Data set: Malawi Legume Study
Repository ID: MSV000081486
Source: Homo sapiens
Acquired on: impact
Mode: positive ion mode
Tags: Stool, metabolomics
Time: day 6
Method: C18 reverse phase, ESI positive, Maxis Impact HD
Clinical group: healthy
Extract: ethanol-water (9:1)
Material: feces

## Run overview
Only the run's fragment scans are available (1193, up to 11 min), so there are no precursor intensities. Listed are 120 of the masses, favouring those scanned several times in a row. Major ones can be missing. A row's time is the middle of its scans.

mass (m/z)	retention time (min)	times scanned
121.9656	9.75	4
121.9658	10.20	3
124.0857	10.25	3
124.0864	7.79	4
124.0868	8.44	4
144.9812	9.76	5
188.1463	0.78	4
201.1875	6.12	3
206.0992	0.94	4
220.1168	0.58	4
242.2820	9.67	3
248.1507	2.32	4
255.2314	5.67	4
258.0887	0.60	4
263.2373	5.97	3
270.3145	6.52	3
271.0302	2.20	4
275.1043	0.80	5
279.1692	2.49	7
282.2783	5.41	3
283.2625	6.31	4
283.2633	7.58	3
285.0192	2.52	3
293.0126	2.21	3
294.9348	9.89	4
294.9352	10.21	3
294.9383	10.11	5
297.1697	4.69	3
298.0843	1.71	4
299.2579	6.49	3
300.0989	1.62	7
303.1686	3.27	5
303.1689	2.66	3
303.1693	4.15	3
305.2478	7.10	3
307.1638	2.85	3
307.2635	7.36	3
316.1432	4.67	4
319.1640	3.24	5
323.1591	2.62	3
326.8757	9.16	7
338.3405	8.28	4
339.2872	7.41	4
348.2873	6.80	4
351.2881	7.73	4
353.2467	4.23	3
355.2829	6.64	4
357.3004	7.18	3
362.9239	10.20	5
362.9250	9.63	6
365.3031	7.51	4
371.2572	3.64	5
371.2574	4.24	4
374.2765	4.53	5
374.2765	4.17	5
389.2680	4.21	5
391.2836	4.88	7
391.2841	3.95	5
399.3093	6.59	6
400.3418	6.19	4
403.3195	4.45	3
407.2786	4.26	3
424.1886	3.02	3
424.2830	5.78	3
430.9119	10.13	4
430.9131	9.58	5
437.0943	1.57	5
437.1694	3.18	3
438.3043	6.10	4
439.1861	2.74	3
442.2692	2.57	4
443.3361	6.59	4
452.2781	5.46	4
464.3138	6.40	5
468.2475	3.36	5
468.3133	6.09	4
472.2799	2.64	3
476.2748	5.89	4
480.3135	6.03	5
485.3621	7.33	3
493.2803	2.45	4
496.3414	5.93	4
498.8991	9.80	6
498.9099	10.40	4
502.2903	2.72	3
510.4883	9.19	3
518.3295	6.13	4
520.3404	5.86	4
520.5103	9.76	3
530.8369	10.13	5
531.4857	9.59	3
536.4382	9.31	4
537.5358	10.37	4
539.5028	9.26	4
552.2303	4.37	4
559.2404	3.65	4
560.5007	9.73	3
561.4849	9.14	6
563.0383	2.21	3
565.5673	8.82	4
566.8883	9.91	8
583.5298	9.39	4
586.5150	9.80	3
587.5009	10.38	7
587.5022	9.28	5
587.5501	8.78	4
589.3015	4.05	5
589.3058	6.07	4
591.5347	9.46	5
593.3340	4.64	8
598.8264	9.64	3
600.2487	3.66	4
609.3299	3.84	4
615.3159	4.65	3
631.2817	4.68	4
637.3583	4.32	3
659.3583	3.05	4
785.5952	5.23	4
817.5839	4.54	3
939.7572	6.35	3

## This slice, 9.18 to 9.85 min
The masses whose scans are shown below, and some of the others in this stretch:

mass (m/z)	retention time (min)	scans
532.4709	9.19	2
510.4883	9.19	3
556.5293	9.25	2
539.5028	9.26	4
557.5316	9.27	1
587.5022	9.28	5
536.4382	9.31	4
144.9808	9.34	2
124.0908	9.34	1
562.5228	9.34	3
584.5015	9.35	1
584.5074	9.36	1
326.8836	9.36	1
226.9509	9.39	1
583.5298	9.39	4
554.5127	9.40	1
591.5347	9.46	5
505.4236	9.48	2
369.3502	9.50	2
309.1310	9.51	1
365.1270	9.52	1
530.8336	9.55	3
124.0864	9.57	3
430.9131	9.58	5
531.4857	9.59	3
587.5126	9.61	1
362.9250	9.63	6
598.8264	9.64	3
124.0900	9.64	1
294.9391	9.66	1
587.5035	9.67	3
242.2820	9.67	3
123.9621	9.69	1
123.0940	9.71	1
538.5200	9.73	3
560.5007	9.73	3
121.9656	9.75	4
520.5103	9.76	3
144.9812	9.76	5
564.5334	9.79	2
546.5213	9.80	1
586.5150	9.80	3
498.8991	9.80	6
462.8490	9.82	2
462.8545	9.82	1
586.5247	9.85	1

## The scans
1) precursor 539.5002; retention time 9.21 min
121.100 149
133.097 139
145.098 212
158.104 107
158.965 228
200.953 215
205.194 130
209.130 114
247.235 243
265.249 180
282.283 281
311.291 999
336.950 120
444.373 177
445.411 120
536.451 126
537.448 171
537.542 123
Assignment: Ion formula probably C34H67O4+. A better scan would help confirm this. Some main peaks are unassigned, so the spectrum may be mixed.

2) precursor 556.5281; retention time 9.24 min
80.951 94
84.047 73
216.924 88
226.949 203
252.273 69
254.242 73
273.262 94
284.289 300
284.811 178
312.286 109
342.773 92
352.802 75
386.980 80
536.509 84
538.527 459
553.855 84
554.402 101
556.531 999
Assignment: Ion formula probably C34H70NO4+. Some main peaks are unassigned, so the spectrum may be mixed.

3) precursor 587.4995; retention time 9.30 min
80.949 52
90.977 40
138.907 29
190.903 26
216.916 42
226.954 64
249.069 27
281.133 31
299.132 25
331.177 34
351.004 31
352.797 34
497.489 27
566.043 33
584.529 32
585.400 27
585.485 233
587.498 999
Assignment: Ion formula probably C36H68NaO4+. A better scan would help confirm this.

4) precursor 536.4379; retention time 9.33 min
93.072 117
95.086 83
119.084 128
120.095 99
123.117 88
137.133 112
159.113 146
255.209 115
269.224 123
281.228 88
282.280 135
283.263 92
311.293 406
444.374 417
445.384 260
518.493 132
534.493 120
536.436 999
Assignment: By mass alone: 137.133 C10H17+, 95.086 C7H11+.

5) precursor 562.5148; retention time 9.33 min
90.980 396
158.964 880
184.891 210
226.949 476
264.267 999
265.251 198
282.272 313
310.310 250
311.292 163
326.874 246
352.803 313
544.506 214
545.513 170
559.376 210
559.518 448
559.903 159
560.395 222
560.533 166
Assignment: Mass differences fit H2O to 544.506. Ion formula C36H68NO3+; adduct and structure open. A better scan would help confirm this.

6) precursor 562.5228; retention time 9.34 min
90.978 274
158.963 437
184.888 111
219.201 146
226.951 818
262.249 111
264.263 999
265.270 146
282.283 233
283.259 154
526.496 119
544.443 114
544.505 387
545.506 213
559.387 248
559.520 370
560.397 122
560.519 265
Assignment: Ion formula C36H68NO3+; adduct and structure open. A better scan would help confirm this.

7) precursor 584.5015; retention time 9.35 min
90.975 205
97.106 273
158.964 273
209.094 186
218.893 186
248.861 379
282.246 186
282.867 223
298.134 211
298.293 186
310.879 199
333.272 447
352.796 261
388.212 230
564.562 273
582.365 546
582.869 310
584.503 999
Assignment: Ion formula probably C36H67NNaO3+. Another ion of the same compound would help confirm this. Some main peaks are unassigned, so the spectrum may be mixed.

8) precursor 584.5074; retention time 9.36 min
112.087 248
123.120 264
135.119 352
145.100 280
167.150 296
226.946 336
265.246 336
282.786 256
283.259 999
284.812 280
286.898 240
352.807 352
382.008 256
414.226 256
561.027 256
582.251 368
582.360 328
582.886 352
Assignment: Ion formula probably C36H67NNaO3+. Another ion of the same compound would help confirm this. Some main peaks are unassigned, so the spectrum may be mixed.

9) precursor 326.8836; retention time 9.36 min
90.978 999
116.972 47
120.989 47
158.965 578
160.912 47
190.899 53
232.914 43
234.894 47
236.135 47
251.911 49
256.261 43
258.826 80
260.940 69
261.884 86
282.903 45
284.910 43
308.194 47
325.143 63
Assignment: Reads as inorganic or metal-containing ion. A better scan would help confirm this.

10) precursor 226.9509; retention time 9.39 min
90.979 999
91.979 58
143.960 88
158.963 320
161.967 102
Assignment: Reads as salt cluster ion.

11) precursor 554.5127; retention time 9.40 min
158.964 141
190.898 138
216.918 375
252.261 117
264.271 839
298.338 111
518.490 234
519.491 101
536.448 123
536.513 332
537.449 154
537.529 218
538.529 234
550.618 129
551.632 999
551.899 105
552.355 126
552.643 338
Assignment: Mass differences fit 2 H2O to 518.490. Ion formula probably C34H68NO4+. Some main peaks are unassigned, so the spectrum may be mixed.

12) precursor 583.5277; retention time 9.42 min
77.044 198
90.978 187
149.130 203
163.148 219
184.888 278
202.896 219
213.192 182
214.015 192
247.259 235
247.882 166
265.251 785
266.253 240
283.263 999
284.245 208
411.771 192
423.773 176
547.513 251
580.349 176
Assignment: Peaks explained: 547.513 C36H67O3+, 283.263 C18H35O2+, 265.251 C18H33O+, 163.148 C12H19+. Ion formula probably C36H71O5+. Some main peaks are unassigned, so the spectrum may be mixed.

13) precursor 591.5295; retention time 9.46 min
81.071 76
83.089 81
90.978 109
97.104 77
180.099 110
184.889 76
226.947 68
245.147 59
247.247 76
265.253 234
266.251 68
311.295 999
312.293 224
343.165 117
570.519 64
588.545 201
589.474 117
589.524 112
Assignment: Ion formula C38H71O4+; adduct and structure open. A better scan would help confirm this.

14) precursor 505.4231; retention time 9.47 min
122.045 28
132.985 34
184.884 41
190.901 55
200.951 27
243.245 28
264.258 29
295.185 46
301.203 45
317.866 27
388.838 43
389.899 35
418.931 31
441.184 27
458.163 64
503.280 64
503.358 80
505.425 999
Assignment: Ion formula C30H58NaO4+; adduct and structure open. Another ion of the same compound would help confirm this.

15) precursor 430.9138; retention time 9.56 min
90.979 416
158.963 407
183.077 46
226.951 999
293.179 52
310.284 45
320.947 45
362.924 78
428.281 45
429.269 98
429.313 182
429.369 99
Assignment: Reads as salt cluster ion.

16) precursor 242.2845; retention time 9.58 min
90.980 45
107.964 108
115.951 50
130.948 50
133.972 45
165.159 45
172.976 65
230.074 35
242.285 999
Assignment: Ion formula probably C16H36N+.

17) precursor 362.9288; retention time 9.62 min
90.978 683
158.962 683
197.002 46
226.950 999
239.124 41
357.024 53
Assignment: Reads as salt cluster ion.

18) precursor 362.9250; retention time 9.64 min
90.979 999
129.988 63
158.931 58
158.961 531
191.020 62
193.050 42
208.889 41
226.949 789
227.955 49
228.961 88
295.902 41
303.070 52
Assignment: Reads as salt cluster ion.

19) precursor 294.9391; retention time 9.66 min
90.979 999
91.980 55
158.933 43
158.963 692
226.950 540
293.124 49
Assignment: Reads as salt cluster ion.

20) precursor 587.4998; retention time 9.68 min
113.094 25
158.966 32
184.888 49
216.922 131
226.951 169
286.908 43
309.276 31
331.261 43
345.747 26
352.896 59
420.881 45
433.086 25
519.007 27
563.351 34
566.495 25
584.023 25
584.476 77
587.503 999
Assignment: Ion formula probably C38H67O4+. A better scan would help confirm this.

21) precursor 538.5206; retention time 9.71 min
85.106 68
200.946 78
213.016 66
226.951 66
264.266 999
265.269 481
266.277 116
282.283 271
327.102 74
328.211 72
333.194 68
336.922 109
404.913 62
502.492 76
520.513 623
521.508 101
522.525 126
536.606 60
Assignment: Mass differences fit H2O to 520.513. Ion C34H68NO3+, likely [M+H]+ of C34H67NO3; structure open. A better scan would help confirm this.

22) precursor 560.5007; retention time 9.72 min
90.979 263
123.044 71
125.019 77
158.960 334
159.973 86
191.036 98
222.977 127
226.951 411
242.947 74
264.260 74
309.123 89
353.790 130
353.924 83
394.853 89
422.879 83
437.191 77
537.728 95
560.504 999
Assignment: Comes out with scan 21, and the two masses fit one molecule, C34H67NO3, as [M+H]+ there and [M+Na]+ here. Without that clue: Ion formula probably C36H66NO3+. A better scan would help confirm this.

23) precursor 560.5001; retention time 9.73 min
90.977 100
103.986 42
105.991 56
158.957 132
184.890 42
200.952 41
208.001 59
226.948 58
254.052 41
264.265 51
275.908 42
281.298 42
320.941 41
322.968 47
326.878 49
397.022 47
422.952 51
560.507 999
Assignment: Elutes with scan 21, and together they fit one molecule, C34H67NO3, as [M+H]+ there and [M+Na]+ here. From this scan alone: Ion formula probably C36H66NO3+. A better scan would help confirm this.

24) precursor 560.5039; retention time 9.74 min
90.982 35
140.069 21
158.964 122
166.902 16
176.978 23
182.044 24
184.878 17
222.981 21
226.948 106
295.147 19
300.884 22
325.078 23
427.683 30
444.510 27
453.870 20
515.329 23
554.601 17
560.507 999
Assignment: Comes out with scan 21, and together they fit one molecule, C34H67NO3, as [M+H]+ there and [M+Na]+ here. Without that clue: Ion formula probably C36H66NO3+. A better scan would help confirm this.

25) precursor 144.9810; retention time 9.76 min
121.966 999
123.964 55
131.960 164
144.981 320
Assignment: Reads as inorganic or metal-containing ion.

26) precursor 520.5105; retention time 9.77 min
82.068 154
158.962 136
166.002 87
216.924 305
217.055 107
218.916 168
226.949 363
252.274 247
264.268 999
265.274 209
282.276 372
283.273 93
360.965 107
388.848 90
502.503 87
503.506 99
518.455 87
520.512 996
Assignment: Comes out with scan 21, and the two masses fit one molecule, C34H67NO3, as [M+H]+ there and [M+H-H2O]+ here. The ion is then C34H66NO2+.

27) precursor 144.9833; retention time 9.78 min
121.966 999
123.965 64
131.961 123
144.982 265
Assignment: Ion formula probably C5H2N2NaS+. A better scan would help confirm this. Some main peaks are unassigned, so the spectrum may be mixed.

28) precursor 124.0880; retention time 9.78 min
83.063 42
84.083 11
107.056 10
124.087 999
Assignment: Ion formula C6H10N3+; adduct and structure open. A better scan would help confirm this.

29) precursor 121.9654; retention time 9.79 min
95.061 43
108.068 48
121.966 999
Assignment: Reads as inorganic or metal-containing ion. A better scan would help confirm this.

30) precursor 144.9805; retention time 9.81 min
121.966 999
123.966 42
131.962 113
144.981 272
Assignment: Reads as inorganic or metal-containing ion. A better scan would help confirm this.

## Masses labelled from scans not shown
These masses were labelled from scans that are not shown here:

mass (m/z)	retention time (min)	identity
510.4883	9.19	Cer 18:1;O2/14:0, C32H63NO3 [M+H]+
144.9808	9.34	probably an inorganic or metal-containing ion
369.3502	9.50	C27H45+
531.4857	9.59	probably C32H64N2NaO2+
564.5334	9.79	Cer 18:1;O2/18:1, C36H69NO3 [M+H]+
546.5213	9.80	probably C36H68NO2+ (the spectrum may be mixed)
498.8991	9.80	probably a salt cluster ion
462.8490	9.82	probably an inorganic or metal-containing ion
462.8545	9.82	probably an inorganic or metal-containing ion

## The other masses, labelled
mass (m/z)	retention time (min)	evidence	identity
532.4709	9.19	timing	probably [M+Na]+ of the molecule that gives 510.4883 (Cer 18:1;O2/14:0)
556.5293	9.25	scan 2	tentatively C34H70NO4+ (the spectrum may be mixed)
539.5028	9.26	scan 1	tentatively C34H67O4+ (the spectrum may be mixed)
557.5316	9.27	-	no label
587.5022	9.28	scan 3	tentatively C36H68NaO4+
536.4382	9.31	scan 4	no label
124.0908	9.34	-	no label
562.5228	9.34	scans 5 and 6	probably C36H68NO3+
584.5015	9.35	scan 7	tentatively C36H67NNaO3+ (the spectrum may be mixed)
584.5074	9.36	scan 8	tentatively C36H67NNaO3+ (the spectrum may be mixed)
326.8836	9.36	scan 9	probably an inorganic or metal-containing ion
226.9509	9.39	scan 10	probably a salt cluster ion
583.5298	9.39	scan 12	tentatively C36H71O5+ (the spectrum may be mixed)
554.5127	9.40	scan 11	tentatively C34H68NO4+ (the spectrum may be mixed)
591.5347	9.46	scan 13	probably C38H71O4+
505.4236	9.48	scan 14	probably C30H58NaO4+
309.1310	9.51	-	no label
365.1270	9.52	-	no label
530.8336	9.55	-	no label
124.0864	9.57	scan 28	probably C6H10N3+
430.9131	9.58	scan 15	probably a salt cluster ion
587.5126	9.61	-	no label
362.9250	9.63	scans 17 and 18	probably a salt cluster ion
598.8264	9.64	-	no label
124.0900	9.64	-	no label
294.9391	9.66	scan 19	probably a salt cluster ion
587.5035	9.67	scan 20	tentatively C38H67O4+
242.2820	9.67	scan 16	tentatively C16H36N+
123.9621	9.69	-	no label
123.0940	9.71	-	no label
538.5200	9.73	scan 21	probably C34H67NO3 [M+H]+
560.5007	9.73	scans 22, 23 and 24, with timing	tentatively C36H66NO3+, though it may just be [M+Na]+ of the molecule that gives 538.5200 (C34H67NO3)
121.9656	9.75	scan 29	probably an inorganic or metal-containing ion
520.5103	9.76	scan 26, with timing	probably [M+H-H2O]+ of the molecule that gives 538.5200 (C34H67NO3)
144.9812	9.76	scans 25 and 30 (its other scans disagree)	probably an inorganic or metal-containing ion
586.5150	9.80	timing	probably [M+Na]+ of the molecule that gives 564.5334 (Cer 18:1;O2/18:1)
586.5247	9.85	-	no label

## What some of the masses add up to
- At 9.19 min, 2 masses probably come from one molecule, Cer 18:1;O2/14:0 (C32H63NO3): 510.4883 [M+H]+ and 532.4709 [M+Na]+.
- At 9.73 min, 2 masses probably come from one molecule, C34H67NO3: 538.5200 [M+H]+ and 520.5103 [M+H-H2O]+.
- At 9.79 min, 2 masses probably come from one molecule, Cer 18:1;O2/18:1 (C36H69NO3): 564.5334 [M+H]+ and 586.5150 [M+Na]+.